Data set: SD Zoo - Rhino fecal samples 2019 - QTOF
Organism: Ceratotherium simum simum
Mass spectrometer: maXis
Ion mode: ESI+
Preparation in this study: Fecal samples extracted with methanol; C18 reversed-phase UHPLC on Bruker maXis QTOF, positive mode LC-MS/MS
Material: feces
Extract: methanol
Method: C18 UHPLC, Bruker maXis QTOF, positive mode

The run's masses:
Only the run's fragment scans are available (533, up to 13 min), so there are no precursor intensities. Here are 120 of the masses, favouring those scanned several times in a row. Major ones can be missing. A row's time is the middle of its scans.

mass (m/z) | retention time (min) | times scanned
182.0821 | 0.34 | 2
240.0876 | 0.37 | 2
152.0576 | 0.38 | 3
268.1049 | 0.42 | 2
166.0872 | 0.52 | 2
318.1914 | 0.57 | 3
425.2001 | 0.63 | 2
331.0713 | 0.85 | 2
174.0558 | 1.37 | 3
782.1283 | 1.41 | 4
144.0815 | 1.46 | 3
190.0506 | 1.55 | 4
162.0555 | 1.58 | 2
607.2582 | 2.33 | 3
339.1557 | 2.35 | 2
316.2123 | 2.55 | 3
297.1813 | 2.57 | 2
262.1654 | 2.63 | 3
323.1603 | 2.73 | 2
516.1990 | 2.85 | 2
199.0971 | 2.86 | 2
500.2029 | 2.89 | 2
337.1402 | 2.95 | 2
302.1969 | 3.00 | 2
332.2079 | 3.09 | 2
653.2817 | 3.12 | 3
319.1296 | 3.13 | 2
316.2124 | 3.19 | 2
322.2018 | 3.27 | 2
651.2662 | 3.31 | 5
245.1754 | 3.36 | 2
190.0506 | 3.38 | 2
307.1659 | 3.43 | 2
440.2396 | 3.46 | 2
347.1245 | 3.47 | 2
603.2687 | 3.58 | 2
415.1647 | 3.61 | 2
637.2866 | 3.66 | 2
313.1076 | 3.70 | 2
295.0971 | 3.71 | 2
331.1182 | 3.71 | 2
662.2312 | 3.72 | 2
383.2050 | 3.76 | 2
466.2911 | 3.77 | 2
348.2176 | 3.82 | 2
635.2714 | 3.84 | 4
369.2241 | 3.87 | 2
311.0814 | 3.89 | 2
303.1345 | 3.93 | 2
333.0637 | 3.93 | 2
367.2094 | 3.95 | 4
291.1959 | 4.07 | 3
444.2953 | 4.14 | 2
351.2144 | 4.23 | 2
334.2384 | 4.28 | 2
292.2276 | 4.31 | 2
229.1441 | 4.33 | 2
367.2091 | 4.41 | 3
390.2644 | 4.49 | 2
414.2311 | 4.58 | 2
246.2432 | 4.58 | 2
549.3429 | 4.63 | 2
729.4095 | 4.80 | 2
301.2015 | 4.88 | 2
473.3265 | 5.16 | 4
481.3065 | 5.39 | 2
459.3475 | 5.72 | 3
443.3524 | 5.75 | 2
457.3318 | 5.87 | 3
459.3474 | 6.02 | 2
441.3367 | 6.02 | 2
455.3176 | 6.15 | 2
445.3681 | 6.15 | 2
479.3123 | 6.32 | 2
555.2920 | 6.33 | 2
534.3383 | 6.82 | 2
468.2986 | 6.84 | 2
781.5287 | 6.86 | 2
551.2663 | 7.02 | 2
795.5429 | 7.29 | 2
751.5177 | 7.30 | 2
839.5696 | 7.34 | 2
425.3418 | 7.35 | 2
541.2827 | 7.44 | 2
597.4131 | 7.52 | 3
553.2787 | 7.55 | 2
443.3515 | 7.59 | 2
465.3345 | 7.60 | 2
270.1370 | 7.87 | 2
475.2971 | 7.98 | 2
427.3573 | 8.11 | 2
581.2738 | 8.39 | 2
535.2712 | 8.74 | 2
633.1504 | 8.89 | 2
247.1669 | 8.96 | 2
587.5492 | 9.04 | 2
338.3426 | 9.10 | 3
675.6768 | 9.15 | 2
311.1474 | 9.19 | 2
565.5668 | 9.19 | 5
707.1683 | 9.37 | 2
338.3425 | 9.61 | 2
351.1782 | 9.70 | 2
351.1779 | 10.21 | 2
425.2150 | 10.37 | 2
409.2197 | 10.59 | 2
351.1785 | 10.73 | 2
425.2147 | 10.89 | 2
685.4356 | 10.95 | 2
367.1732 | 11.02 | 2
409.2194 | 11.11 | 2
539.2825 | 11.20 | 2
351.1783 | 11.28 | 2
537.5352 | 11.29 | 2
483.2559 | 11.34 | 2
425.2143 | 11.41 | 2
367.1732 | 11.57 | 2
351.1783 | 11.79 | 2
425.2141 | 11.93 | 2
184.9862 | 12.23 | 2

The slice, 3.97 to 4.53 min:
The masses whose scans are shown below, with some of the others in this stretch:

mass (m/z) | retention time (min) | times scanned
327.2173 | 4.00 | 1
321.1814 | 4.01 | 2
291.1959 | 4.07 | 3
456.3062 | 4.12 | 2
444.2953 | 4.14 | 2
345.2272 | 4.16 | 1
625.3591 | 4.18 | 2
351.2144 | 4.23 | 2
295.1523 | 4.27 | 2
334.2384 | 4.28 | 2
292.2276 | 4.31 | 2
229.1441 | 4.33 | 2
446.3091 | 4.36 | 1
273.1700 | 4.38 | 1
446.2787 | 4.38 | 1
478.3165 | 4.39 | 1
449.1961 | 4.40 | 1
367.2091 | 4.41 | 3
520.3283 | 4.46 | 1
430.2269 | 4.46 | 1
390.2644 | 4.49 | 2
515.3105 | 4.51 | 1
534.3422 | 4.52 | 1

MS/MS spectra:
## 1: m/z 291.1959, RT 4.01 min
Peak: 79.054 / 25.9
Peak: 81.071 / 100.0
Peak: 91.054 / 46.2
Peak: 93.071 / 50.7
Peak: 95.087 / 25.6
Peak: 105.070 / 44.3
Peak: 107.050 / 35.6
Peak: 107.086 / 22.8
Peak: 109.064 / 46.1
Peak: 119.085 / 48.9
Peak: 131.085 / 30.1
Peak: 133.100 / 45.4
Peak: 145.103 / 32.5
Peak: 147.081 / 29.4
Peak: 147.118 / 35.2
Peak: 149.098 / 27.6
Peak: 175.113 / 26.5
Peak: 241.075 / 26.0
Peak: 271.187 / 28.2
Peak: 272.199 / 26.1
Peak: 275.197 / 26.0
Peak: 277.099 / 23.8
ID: The ion is C18H27O3+. Confidence 0.98.
Peak assignments:
- 79.054 C6H7+
- 81.071 C6H9+
- 91.054 C7H7+
- 93.071 C7H9+
- 95.087 C7H11+
- 105.070 C8H9+
- 107.050 C7H7O+
- 107.086 C8H11+
- 109.064 C7H9O+
- 119.085 C9H11+
- 131.085 C10H11+
- 133.100 C10H13+
- 145.103 C11H13+
- 147.081 C10H11O+
- 147.118 C11H15+
- 175.113 C12H15O+

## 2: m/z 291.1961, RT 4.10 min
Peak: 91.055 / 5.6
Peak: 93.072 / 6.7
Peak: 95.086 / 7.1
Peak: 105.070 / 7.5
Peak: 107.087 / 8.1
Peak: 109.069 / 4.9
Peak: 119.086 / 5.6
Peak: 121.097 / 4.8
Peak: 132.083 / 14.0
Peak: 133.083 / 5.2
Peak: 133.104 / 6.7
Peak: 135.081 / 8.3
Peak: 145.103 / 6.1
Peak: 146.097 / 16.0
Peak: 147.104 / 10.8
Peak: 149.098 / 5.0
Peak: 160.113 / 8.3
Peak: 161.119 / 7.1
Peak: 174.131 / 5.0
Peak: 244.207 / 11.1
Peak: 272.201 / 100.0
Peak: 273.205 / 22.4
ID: Best ion formula, uncertain: C18H27O3+.

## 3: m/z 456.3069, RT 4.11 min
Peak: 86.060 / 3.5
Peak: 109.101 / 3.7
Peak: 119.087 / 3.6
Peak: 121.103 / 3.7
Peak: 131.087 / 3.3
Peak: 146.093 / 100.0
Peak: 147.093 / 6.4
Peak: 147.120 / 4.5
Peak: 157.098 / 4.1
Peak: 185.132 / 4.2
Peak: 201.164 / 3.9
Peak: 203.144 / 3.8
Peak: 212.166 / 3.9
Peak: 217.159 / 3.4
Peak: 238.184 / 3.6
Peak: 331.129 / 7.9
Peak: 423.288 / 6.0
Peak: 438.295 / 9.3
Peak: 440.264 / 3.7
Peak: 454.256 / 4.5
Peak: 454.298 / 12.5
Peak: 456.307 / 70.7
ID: Tentative formulas, best first: C23H42N3O6+, score 0.24.

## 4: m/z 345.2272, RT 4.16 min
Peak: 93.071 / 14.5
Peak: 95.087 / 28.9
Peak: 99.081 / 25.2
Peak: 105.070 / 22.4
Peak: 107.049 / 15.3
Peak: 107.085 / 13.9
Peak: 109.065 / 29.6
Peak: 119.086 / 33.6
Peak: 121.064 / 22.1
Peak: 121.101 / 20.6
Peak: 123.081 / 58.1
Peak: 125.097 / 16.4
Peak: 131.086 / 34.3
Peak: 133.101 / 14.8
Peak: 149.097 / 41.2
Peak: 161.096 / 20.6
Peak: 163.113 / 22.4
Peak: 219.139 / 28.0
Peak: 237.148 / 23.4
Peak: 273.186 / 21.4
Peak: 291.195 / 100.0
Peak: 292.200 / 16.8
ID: Likely formula C18H32O6 ([M+H]+, ion C18H33O6+). Confidence 0.95.
Structure candidates for C18H32O6 [M+H]+, most likely first:
- delta14-9-PhytoF, CCC(O)C=CC(O)C1CC(O)C(CCCCCCCC(=O)O)O1 8%
- FA 18:2+4O, CCC(O)C1CC(O)C(C=CC(O)CCCCCCCC(=O)O)O1 5%
- delta14-10-PhytoF, CCC(O)C=CC1OC(C(O)CCCCCCCC(=O)O)CC1O 4%
- not listed 83%
Peak assignments:
- 93.071 C7H9+
- 95.087 C7H11+
- 99.081 C6H11O+
- 105.070 C8H9+
- 107.049 C7H7O+
- 107.085 C8H11+
- 109.065 C7H9O+
- 119.086 C9H11+
- 121.064 C8H9O+
- 121.101 C9H13+
- 123.081 C8H11O+
- 125.097 C8H13O+
- 131.086 C10H11+
- 133.101 C10H13+
- 149.097 C10H13O+
- 161.096 C11H13O+
- 163.113 C11H15O+
- 273.186 C18H25O2+
- 291.195 C18H27O3+ (loss of 3 H2O)

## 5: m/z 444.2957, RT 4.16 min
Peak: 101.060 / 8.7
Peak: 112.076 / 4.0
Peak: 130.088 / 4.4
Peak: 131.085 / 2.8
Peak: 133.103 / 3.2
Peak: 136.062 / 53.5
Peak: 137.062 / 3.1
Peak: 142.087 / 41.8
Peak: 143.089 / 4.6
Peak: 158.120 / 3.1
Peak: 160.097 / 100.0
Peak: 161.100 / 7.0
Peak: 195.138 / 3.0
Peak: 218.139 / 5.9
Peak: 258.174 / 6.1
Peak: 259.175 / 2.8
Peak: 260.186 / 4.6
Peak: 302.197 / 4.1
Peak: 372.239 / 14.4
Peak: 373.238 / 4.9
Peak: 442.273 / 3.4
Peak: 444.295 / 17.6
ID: The ion is C23H42NO7+. A better scan would help confirm this. Confidence 0.93.
Peak assignments:
- 101.060 C5H9O2+
- 112.076 C6H10NO+
- 130.088 C6H12NO2+
- 136.062 C4H10NO4+
- 142.087 C7H12NO2+
- 160.097 C7H14NO3+
- 218.139 C10H20NO4+
- 260.186 C13H26NO4+
- 302.197 C15H28NO5+
- 372.239 C19H34NO6+ (loss of C4H8O)
- 373.238 C23H33O4+
- 444.295 precursor

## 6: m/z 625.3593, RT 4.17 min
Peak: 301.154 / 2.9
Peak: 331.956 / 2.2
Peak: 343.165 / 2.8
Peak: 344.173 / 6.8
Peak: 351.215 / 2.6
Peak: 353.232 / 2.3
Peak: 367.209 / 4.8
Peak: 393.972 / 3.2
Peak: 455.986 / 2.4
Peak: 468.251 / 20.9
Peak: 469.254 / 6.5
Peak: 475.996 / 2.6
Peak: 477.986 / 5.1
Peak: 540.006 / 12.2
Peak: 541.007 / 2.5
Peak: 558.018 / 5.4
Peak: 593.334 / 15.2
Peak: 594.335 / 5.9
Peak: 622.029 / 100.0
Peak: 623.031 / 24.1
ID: The ion is C34H49N4O7+. A better scan would help confirm this. Some main peaks are unassigned, so the spectrum may be mixed.

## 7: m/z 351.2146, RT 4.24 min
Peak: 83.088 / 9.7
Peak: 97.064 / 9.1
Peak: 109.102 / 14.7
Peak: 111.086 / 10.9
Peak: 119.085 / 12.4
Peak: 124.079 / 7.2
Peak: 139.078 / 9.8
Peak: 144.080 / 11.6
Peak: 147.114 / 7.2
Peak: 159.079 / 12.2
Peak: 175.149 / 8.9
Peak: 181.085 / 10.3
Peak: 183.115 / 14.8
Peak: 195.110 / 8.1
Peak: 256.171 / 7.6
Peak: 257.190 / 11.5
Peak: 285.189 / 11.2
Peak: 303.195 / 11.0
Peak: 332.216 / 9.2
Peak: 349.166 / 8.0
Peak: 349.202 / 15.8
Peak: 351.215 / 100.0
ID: Best ion formula, uncertain: C20H31O5+. A better scan would help confirm this.

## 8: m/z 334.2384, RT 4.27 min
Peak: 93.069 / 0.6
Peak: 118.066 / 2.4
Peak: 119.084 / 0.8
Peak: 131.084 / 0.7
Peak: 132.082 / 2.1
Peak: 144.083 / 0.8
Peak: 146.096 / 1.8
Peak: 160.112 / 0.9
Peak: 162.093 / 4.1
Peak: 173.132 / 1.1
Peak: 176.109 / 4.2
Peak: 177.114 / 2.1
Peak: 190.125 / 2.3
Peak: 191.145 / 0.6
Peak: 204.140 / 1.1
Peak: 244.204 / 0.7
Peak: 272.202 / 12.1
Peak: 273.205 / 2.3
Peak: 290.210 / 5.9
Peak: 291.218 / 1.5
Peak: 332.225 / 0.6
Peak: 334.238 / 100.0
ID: Likely formula C20H31NO3 ([M+H]+, ion C20H32NO3+). Confidence 0.84.
Peak assignments:
- 93.069 C7H9+
- 118.066 C8H8N+
- 132.082 C9H10N+
- 144.083 C10H10N+
- 146.096 C10H12N+
- 160.112 C11H14N+
- 162.093 C10H12NO+
- 173.132 C13H17+
- 176.109 C11H14NO+
- 190.125 C12H16NO+
- 191.145 C13H19O+
- 204.140 C13H18NO+
- 272.202 C18H26NO+ (loss of C2H6O2)
- 290.210 C18H28NO2+ (loss of C2H4O)
- 334.238 precursor

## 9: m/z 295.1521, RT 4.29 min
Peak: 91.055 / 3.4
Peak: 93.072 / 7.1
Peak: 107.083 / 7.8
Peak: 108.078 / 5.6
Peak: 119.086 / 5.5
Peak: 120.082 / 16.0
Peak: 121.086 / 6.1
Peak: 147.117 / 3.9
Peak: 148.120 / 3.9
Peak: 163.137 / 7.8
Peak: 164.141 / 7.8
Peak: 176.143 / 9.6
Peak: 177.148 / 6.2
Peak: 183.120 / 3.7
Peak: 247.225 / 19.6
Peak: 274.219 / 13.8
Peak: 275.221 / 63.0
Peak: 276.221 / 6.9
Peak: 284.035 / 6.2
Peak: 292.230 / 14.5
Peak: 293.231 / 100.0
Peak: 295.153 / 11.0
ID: Small ions: 120.082 C8H10N+, 93.072 C7H9+.

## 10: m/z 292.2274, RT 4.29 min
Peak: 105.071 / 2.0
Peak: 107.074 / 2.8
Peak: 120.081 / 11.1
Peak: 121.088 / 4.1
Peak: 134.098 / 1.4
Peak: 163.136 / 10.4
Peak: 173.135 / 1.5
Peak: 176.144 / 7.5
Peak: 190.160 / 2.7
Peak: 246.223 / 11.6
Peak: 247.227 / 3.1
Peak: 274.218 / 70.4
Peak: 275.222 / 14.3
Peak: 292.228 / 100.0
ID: Likely formula C18H29NO2 ([M+H]+, ion C18H30NO2+). Confidence 0.98.
Peak assignments:
- 120.081 C8H10N+
- 176.144 C12H18N+
- 246.223 C17H28N+ (loss of CH2O2)
- 274.218 C18H28NO+ (loss of H2O)
- 292.228 precursor

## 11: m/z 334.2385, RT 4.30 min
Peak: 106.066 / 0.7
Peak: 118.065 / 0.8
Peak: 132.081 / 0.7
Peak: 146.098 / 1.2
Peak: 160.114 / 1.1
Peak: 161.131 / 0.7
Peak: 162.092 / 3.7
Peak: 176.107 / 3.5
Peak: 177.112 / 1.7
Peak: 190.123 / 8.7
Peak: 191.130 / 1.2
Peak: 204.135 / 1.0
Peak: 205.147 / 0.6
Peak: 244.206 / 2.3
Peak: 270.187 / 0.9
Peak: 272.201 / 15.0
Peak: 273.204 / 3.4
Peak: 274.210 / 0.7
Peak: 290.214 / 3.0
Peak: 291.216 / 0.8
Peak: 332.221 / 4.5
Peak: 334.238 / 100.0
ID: Likely formula C20H31NO3 ([M+H]+, ion C20H32NO3+). Confidence 0.85.
Peak assignments:
- 106.066 C7H8N+
- 118.065 C8H8N+
- 132.081 C9H10N+
- 146.098 C10H12N+
- 160.114 C11H14N+
- 162.092 C10H12NO+
- 176.107 C11H14NO+
- 190.123 C12H16NO+
- 244.206 C17H26N+ (loss of C3H6O3)
- 270.187 C18H24NO+
- 272.201 C18H26NO+ (loss of C2H6O2)
- 290.214 C18H28NO2+ (loss of C2H4O)
- 334.238 precursor

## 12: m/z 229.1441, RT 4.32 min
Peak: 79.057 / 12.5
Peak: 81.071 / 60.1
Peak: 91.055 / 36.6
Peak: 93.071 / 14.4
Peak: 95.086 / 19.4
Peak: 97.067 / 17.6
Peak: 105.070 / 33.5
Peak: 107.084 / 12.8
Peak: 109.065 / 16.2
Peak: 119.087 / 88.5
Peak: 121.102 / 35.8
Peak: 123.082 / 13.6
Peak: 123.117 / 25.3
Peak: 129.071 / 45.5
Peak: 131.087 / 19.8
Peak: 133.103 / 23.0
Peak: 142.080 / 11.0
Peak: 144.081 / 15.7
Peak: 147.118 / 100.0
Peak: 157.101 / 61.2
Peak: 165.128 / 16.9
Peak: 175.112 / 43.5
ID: Likely formula C12H20O4 ([M+H]+, ion C12H21O4+). Confidence 0.88.
Peak assignments:
- 81.071 C6H9+
- 91.055 C7H7+
- 93.071 C7H9+
- 95.086 C7H11+
- 97.067 C6H9O+
- 105.070 C8H9+
- 109.065 C7H9O+
- 119.087 C9H11+
- 121.102 C9H13+
- 123.082 C8H11O+
- 123.117 C9H15+
- 129.071 C10H9+
- 131.087 C10H11+
- 133.103 C10H13+
- 147.118 C11H15+
- 157.101 C12H13+
- 165.128 C11H17O+ (loss of CH2O2 + H2O)
- 175.112 C12H15O+ (loss of 3 H2O)

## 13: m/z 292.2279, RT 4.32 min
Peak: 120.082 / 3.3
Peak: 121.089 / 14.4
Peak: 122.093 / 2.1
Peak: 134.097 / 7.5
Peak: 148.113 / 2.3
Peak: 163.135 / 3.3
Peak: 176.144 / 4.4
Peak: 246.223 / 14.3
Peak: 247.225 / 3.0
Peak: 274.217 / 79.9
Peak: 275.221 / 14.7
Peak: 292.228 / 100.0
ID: Likely formula C18H29NO2 ([M+H]+, ion C18H30NO2+). Confidence 0.97.
Peak assignments:
- 120.082 C8H10N+
- 134.097 C9H12N+
- 176.144 C12H18N+
- 246.223 C17H28N+ (loss of CH2O2)
- 274.217 C18H28NO+ (loss of H2O)
- 292.228 precursor

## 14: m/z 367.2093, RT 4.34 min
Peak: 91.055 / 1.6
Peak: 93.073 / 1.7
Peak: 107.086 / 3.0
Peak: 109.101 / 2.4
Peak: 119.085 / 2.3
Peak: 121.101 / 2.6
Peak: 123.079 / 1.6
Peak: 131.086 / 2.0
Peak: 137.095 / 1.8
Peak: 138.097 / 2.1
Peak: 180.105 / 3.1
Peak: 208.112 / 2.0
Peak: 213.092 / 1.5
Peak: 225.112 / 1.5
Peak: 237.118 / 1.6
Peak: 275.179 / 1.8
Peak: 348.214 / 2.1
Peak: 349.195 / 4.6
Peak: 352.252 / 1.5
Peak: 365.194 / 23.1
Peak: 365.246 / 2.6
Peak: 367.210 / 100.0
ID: Best ion formula, uncertain: C18H32NaO6+. A better scan would help confirm this.

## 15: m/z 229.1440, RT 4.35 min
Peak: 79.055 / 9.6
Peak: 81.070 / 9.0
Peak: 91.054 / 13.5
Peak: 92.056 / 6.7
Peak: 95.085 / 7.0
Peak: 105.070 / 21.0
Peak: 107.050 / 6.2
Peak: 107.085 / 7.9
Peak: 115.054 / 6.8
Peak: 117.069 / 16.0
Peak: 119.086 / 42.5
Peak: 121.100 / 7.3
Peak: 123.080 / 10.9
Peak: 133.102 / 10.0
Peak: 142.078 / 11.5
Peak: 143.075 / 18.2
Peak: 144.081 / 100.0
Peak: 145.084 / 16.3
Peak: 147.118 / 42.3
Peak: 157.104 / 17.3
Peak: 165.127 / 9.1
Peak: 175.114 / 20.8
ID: Best ion formula, uncertain: C12H21O4+. Confidence 0.70.
Peak assignments:
- 79.055 C6H7+
- 81.070 C6H9+
- 91.054 C7H7+
- 95.085 C7H11+
- 105.070 C8H9+
- 107.050 C7H7O+
- 107.085 C8H11+
- 115.054 C9H7+
- 117.069 C9H9+
- 119.086 C9H11+
- 123.080 C8H11O+
- 133.102 C10H13+
- 147.118 C11H15+
- 165.127 C11H17O+ (loss of CH2O2 + H2O)
- 175.114 C12H15O+ (loss of 3 H2O)

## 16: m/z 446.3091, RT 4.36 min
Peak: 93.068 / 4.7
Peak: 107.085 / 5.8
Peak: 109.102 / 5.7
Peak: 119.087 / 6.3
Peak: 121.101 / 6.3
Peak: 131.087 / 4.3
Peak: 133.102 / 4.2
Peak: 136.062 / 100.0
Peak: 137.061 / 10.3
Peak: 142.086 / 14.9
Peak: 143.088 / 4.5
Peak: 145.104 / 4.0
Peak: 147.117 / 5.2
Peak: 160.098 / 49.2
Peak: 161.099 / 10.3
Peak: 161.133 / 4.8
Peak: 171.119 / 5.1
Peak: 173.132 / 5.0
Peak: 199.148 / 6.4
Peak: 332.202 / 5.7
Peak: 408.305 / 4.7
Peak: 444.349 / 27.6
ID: Small ions: 119.087 C9H11+, 109.102 C8H13+.

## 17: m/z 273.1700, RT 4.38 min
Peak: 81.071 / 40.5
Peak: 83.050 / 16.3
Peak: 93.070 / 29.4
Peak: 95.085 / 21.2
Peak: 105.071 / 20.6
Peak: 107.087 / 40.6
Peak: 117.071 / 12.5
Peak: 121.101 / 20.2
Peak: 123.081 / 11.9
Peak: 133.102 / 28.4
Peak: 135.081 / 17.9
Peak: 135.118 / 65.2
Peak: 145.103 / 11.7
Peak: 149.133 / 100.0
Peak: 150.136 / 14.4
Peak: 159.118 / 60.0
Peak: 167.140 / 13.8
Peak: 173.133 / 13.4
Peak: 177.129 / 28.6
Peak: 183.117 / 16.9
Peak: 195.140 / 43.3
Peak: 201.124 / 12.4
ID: Tentatively the lipid FA 14:2;O3 (C14H24O5, [M+H]+). Confidence 0.56.
Peak assignments:
- 81.071 C6H9+
- 83.050 C5H7O+
- 93.070 C7H9+
- 95.085 C7H11+
- 105.071 C8H9+
- 107.087 C8H11+
- 117.071 C9H9+
- 121.101 C9H13+
- 123.081 C8H11O+
- 133.102 C10H13+
- 135.081 C9H11O+
- 135.118 C10H15+
- 145.103 C11H13+
- 149.133 C11H17+
- 159.118 C12H15+
- 173.133 C13H17+
- 177.129 C12H17O+
- 183.117 C14H15+
- 195.140 C12H19O2+ (loss of C2H6O3)

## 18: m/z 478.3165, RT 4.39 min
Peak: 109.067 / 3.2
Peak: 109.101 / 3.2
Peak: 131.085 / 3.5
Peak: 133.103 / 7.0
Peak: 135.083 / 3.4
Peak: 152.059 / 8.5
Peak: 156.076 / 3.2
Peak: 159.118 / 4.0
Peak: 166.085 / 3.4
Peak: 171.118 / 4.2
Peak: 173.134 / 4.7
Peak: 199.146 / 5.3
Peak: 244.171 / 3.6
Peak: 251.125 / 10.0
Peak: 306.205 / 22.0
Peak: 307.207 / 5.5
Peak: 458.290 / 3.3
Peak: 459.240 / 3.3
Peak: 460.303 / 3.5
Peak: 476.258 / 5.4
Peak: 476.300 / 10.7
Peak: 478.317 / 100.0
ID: Precursor loses H2O to 460.303. Small ions: 173.134 C13H17+, 171.118 C13H15+, 159.118 C12H15+, 133.103 C10H13+. Tentative formulas, best first: C25H45NNaO6+, score 0.38.

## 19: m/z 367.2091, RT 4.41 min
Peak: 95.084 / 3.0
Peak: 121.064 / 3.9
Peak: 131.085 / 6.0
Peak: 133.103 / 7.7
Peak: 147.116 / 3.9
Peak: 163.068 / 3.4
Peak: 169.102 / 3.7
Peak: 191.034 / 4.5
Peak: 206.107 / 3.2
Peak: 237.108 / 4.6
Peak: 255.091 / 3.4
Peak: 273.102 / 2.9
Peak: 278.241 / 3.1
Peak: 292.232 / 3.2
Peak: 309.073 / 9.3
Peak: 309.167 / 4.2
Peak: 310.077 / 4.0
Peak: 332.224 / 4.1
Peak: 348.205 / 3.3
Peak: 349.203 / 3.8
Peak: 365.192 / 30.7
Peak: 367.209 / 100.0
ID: Best ion formula, uncertain: C18H32NaO6+. A better scan would help confirm this.

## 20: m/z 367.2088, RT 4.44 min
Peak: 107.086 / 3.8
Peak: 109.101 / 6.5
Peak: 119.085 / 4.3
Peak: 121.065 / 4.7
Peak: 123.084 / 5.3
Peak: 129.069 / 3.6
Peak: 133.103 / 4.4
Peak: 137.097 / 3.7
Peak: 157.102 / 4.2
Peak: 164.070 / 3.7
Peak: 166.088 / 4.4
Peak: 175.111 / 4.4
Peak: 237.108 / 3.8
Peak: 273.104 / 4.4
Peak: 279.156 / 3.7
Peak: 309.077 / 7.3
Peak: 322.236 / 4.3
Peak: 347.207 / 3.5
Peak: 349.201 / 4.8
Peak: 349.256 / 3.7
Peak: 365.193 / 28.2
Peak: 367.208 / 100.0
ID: Best ion formula, uncertain: C18H32NaO6+. A better scan would help confirm this.

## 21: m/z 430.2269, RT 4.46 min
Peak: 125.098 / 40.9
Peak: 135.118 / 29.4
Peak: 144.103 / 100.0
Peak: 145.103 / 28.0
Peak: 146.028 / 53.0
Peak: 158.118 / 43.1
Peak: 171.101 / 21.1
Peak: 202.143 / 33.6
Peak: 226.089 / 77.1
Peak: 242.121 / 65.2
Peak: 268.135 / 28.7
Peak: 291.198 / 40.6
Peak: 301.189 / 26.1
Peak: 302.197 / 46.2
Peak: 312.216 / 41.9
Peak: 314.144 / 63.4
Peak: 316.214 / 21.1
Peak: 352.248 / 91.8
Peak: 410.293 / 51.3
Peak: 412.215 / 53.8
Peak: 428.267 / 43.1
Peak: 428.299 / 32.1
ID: Precursor loses H2O to 412.215. Tentative formulas, best first: C21H36NO6S+, score 0.62. The first would be C21H35NO6S as [M+H]+. Assuming C21H36NO6S+: peaks explained: 412.215 C21H34NO5S+, 352.248 C20H34NO4+, 314.144 C15H24NO4S+, 312.216 C17H30NO4+, 242.121 C12H20NO2S+, 202.143 C10H20NO3+, 171.101 C9H15O3+, 158.118 C8H16NO2+, 146.028 C5H8NO2S+, 144.103 C7H14NO2+, 135.118 C10H15+, 125.098 C8H13O+.

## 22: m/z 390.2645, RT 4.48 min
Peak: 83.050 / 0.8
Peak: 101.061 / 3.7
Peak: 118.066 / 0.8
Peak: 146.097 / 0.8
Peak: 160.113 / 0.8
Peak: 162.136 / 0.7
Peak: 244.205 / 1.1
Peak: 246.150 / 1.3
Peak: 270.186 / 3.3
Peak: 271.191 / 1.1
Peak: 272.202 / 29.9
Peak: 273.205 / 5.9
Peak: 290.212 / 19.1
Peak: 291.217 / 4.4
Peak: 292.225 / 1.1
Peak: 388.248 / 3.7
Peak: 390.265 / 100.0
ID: Likely formula C23H35NO4 ([M+H]+, ion C23H36NO4+). Confidence 0.79.
Peak assignments:
- 101.061 C5H9O2+
- 246.150 C15H20NO2+
- 270.186 C18H24NO+
- 272.202 C18H26NO+
- 290.212 C18H28NO2+
- 390.265 precursor

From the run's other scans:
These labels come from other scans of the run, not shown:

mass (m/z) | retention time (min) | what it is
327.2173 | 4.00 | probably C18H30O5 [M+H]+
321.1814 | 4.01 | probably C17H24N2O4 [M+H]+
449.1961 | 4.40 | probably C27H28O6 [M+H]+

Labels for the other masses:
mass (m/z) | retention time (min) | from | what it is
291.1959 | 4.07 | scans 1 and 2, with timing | probably [M+H-2H2O]+ of the molecule that gives 327.2173 (C18H30O5)
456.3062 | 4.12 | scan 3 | unassigned
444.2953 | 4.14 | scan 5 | probably C23H42NO7+
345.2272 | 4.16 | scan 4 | probably C18H32O6 [M+H]+
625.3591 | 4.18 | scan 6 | probably C34H49N4O7+ (the spectrum may be mixed)
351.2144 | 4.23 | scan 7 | tentatively C20H31O5+
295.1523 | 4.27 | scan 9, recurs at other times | unassigned (perhaps background, or a peak's tail)
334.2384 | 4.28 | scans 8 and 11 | probably C20H31NO3 [M+H]+
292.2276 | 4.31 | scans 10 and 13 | probably C18H29NO2 [M+H]+
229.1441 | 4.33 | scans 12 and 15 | probably C12H20O4 [M+H]+
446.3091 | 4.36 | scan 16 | unassigned
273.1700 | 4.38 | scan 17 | tentatively FA 14:2;O3, C14H24O5 [M+H]+
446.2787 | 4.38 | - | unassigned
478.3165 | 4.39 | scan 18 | unassigned
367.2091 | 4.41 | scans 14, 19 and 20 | tentatively C18H32NaO6+
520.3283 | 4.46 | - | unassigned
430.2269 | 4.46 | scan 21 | unassigned
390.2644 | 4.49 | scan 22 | probably C23H35NO4 [M+H]+
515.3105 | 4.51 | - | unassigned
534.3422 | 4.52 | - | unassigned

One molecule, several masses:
- At 4.00 min, 2 masses probably come from one molecule, C18H30O5: 327.2173 [M+H]+ and 291.1959 [M+H-2H2O]+.